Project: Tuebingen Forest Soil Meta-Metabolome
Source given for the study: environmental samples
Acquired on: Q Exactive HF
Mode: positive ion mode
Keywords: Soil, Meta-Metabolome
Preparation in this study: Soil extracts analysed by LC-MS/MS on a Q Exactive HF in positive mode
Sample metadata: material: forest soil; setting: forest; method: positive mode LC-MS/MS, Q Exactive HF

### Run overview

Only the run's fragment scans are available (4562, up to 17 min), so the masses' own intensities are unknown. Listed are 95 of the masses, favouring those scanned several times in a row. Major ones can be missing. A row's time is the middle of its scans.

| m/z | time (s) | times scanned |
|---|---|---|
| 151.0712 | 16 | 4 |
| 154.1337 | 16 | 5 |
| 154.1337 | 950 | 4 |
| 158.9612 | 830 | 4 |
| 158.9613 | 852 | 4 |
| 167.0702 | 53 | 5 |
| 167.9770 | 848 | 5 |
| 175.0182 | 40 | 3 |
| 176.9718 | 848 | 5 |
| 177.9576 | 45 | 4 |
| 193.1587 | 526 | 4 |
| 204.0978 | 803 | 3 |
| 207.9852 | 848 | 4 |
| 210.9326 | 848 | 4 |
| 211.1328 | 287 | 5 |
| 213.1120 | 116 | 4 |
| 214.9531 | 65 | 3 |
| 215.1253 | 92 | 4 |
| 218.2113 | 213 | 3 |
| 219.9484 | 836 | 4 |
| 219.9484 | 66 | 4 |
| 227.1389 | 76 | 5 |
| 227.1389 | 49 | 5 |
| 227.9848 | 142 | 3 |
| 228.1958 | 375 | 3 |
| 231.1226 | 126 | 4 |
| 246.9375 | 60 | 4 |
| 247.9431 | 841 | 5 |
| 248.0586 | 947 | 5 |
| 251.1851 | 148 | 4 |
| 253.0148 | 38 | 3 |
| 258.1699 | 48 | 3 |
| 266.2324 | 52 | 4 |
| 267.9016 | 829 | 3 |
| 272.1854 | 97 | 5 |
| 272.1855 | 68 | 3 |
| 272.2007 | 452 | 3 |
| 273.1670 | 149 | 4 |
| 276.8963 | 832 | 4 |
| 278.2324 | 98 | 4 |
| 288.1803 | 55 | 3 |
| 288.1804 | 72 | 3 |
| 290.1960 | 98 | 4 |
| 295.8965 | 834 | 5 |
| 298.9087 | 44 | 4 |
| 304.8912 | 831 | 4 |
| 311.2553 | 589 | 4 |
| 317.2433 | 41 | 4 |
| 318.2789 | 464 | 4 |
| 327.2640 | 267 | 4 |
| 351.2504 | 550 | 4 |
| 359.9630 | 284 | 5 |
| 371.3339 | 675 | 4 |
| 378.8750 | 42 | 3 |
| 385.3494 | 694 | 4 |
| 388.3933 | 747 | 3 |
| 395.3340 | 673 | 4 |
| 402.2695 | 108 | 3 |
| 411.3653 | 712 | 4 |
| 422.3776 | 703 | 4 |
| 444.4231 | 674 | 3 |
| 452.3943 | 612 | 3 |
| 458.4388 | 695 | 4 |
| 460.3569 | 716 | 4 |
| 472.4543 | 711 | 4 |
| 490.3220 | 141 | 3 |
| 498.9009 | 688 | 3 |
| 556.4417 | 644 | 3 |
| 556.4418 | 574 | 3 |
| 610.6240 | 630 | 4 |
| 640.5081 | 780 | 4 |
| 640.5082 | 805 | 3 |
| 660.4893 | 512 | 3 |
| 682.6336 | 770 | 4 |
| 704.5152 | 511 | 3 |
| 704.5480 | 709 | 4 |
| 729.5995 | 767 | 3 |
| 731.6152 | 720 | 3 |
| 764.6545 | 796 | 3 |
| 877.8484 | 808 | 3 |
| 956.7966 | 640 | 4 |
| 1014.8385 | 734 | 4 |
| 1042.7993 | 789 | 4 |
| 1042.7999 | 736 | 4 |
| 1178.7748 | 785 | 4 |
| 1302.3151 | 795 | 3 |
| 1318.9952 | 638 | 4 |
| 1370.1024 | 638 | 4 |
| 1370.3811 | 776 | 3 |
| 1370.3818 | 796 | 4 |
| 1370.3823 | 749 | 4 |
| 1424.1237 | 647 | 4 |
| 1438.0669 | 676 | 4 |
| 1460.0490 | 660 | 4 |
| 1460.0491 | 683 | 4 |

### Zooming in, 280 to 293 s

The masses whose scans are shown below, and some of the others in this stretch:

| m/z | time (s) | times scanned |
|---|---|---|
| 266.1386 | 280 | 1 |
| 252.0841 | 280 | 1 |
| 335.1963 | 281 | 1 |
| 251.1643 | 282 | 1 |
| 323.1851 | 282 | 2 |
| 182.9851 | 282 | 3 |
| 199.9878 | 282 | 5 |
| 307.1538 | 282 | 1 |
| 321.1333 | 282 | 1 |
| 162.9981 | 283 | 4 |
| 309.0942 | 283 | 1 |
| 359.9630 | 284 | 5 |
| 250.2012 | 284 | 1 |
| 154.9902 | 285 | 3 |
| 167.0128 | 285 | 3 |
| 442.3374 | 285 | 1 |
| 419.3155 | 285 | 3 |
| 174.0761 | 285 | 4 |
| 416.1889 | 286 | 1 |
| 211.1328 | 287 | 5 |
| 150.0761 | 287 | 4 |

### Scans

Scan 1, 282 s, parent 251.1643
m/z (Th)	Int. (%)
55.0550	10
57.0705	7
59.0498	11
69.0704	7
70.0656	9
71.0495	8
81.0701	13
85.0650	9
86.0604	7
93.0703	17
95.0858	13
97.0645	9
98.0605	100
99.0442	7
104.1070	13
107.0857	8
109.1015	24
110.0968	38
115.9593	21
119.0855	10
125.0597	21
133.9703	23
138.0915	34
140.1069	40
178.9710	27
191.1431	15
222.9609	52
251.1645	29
Composition C15H23O3+; not identified further. A better scan would help confirm this. Much of the strong signal is not assigned to this ion.

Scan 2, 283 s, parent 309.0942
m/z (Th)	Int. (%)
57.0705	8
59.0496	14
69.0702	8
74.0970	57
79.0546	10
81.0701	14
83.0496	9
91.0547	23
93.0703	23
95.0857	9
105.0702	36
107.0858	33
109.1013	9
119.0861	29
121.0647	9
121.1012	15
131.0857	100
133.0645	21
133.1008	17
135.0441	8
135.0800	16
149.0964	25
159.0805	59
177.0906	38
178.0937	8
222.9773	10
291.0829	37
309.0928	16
Ion formula probably C13H18NaO7+. The call may need more than this one scan. (p = 0.63).
Peak formulas, by exact mass: 57.0705 = C4H9+; 59.0496 = C3H7O+; 69.0702 = C5H9+; 79.0546 = C6H7+; 81.0701 = C6H9+; 83.0496 = C5H7O+; 91.0547 = C7H7+; 93.0703 = C7H9+; 95.0857 = C7H11+; 105.0702 = C8H9+; 107.0858 = C8H11+; 109.1013 = C8H13+; 119.0861 = C9H11+; 121.0647 = C8H9O+; 121.1012 = C9H13+; 131.0857 = C10H11+; 133.0645 = C9H9O+; 133.1008 = C10H13+; 135.0441 = C8H7O2+; 135.0800 = C9H11O+; 149.0964 = C10H13O+; 159.0805 = C11H11O+; 177.0906 = C11H13O2+; 309.0928 = C13H18NaO7+ precursor

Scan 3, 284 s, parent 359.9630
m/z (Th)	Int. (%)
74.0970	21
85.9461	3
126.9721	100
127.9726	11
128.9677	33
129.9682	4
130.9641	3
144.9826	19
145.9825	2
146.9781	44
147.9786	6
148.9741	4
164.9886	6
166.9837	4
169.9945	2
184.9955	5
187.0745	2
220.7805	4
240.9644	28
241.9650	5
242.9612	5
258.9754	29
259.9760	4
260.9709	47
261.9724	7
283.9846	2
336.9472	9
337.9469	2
Reads as inorganic or metal-containing ion. (p = 0.80)

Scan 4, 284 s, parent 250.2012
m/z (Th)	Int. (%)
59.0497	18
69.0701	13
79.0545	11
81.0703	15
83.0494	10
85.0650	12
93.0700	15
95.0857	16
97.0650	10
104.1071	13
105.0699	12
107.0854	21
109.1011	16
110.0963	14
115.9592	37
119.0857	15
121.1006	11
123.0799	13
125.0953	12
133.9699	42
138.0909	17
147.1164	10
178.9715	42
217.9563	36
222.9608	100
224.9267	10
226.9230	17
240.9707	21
Ion formula probably C12H28NO4+. The call may need more than this one scan. Much of the strong signal is not assigned to this ion.

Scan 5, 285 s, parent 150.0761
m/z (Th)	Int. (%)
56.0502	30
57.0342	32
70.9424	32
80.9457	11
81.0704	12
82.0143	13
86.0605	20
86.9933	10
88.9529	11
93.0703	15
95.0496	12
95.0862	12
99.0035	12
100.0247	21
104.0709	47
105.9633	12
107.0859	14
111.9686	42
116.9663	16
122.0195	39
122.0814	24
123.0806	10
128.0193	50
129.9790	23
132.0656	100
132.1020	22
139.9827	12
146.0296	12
Likely formula C5H11NO4 ([M+H]+, ion C5H12NO4+). Much of the strong signal is not assigned to this ion.

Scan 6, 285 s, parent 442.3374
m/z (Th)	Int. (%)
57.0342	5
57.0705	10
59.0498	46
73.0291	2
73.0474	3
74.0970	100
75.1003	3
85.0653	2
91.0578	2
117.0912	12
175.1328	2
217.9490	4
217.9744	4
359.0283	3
Composition C21H48NO8+; not identified further. (p = 0.93). Likely class: Organooxygen compounds.
Peak formulas, by exact mass: 57.0342 = C3H5O+; 57.0705 = C4H9+; 59.0498 = C3H7O+; 117.0912 = C6H13O2+

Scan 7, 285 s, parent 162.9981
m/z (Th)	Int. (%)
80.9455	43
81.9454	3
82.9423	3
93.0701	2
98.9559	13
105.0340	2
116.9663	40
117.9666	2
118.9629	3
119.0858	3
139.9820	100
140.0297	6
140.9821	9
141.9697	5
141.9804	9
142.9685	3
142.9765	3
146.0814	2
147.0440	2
Reads as inorganic or metal-containing ion. (p = 0.80)

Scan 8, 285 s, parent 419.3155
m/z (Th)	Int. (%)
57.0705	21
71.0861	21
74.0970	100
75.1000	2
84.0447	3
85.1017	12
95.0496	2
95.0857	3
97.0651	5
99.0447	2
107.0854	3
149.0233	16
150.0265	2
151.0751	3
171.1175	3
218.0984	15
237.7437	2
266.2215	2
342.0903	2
Likely formula C26H42O4 ([M+H]+, ion C26H43O4+). Much of the strong signal is not assigned to this ion.

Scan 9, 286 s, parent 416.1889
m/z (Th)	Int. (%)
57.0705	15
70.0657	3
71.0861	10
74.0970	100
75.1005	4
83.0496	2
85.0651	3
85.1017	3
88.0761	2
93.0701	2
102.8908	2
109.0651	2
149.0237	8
Ion formula probably C17H31NNaO9+. This ion alone may not settle the call. (p = 0.82).
Peak formulas, by exact mass: 57.0705 = C4H9+; 71.0861 = C5H11+; 74.0970 = C4H12N+; 149.0237 = C8H5O3+

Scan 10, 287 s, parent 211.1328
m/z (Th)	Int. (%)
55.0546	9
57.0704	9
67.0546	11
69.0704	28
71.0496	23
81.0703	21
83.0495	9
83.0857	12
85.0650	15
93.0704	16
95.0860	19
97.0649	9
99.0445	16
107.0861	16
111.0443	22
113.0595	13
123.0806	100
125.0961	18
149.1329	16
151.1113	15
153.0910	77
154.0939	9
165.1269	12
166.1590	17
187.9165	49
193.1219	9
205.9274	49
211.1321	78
Likely formula C12H18O3 ([M+H]+, ion C12H19O3+). (p = 0.86).
Peak formulas, by exact mass: 55.0546 = C4H7+; 57.0704 = C4H9+; 67.0546 = C5H7+; 69.0704 = C5H9+; 71.0496 = C4H7O+; 81.0703 = C6H9+; 83.0495 = C5H7O+; 83.0857 = C6H11+; 85.0650 = C5H9O+; 93.0704 = C7H9+; 95.0860 = C7H11+; 97.0649 = C6H9O+; 99.0445 = C5H7O2+; 107.0861 = C8H11+; 111.0443 = C6H7O2+; 113.0595 = C6H9O2+ loss of C6H10O; 123.0806 = C8H11O+ loss of C4H8O2; 125.0961 = C8H13O+ loss of C4H6O2; 149.1329 = C11H17+ loss of CH2O3; 151.1113 = C10H15O+ loss of C2H4O2; 153.0910 = C9H13O2+ loss of C3H6O; 165.1269 = C11H17O+ loss of CH2O2; 211.1321 = C12H19O3+ precursor

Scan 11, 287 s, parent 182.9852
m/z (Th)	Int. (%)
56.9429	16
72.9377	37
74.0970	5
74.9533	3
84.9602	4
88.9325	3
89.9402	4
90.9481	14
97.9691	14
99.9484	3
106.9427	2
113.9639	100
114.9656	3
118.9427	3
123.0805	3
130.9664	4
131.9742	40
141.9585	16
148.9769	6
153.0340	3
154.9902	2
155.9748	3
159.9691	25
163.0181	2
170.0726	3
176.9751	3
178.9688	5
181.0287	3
Reads as inorganic or metal-containing ion. (p = 0.80)

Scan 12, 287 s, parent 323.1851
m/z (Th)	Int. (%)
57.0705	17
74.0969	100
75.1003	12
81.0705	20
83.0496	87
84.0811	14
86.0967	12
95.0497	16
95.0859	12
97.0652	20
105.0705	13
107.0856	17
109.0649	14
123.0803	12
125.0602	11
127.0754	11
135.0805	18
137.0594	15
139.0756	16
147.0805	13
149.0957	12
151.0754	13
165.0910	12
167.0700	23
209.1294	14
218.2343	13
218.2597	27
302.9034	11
Fragments with one fitting formula: 147.0805 C10H11O+, 139.0756 C8H11O2+, 135.0805 C9H11O+, 127.0754 C7H11O2+, 125.0602 C7H9O2+, 109.0649 C7H9O+, 107.0856 C8H11+, 105.0705 C8H9+, 97.0652 C6H9O+, 95.0859 C7H11+, 95.0497 C6H7O+, 86.0967 C5H12N+, 84.0811 C5H10N+, 83.0496 C5H7O+, 81.0705 C6H9+, 74.0969 C4H12N+.

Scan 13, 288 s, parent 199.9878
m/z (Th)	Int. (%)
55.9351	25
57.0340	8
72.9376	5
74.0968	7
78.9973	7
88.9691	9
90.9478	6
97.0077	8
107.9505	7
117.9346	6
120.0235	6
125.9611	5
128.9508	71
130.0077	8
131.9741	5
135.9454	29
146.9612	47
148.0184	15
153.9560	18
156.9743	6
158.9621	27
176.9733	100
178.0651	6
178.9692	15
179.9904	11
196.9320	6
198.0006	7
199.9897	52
Reads as inorganic or metal-containing ion. (p = 0.80)

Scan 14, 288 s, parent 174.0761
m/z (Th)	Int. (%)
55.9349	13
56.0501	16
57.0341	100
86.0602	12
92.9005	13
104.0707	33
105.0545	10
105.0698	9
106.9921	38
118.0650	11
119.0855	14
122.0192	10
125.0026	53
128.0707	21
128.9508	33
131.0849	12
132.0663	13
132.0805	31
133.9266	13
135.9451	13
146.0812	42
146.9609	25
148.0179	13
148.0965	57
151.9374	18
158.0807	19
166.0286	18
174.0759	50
Ion formula probably C7H12NO4+.

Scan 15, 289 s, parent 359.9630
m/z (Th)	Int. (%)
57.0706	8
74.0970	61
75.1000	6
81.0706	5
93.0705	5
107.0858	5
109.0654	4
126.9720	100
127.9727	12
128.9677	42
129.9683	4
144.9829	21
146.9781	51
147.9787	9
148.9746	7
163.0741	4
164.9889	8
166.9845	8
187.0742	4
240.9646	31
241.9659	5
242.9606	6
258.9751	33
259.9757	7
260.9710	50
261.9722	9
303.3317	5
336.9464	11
Reads as inorganic or metal-containing ion. (p = 0.80)

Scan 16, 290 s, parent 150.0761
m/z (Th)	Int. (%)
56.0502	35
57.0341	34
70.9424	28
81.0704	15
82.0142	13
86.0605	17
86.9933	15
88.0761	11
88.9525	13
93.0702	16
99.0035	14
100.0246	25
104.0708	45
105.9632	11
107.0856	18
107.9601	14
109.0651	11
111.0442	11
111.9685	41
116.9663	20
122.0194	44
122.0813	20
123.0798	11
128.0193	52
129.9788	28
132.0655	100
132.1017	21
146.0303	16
Likely formula C5H11NO4 ([M+H]+, ion C5H12NO4+). Much of the strong signal is not assigned to this ion.

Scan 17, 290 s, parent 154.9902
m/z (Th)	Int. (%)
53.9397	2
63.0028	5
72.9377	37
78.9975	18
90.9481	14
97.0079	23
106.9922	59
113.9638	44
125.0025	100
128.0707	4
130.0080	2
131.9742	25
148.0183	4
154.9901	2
Likely iron adduct ion: FeC4H7N2O+. (p = 0.90)

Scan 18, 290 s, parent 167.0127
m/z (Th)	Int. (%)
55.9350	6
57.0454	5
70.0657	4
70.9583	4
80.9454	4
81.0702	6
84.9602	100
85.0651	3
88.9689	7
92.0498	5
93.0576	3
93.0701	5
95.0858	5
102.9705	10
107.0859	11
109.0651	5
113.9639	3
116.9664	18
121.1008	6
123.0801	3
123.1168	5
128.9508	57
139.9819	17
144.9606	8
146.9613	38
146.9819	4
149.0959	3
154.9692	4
Unknown.

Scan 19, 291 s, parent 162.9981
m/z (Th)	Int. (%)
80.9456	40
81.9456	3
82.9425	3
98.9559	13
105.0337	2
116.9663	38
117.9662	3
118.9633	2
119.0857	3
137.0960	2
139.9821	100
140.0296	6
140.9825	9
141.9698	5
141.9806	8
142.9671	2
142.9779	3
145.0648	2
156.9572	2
Reads as inorganic or metal-containing ion. (p = 0.80)

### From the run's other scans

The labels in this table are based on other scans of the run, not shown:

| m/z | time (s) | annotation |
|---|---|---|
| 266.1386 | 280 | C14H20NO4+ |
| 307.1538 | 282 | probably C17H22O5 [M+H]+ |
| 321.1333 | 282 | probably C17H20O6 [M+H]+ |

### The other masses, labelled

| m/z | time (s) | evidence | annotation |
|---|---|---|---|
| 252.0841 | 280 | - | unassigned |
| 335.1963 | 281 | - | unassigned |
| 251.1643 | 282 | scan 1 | probably C15H23O3+ (the spectrum may be mixed) |
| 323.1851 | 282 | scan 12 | unassigned |
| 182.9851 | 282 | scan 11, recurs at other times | probably an inorganic or metal-containing ion (perhaps background, or a peak's tail) |
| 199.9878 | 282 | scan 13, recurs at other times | probably an inorganic or metal-containing ion (perhaps background, or a peak's tail) |
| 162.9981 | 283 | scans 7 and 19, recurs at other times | probably an inorganic or metal-containing ion (perhaps background, or a peak's tail) |
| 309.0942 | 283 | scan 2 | tentatively C13H18NaO7+ |
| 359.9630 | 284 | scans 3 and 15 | probably an inorganic or metal-containing ion |
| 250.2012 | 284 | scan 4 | tentatively C12H28NO4+ (the spectrum may be mixed) |
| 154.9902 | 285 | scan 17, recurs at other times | probably an iron adduct ion (perhaps background, or a peak's tail) |
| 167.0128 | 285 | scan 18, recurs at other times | unassigned (perhaps background, or a peak's tail) |
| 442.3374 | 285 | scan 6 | C21H48NO8+ |
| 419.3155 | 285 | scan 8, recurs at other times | probably C26H42O4 [M+H]+ (the spectrum may be mixed) (perhaps background, or a peak's tail) |
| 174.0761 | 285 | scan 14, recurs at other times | tentatively C7H12NO4+ (perhaps background, or a peak's tail) |
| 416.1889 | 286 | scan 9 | tentatively C17H31NNaO9+ |
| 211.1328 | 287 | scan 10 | probably C12H18O3 [M+H]+ |
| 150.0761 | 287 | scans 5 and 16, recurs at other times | probably C5H11NO4 [M+H]+ (the spectrum may be mixed) (perhaps background, or a peak's tail) |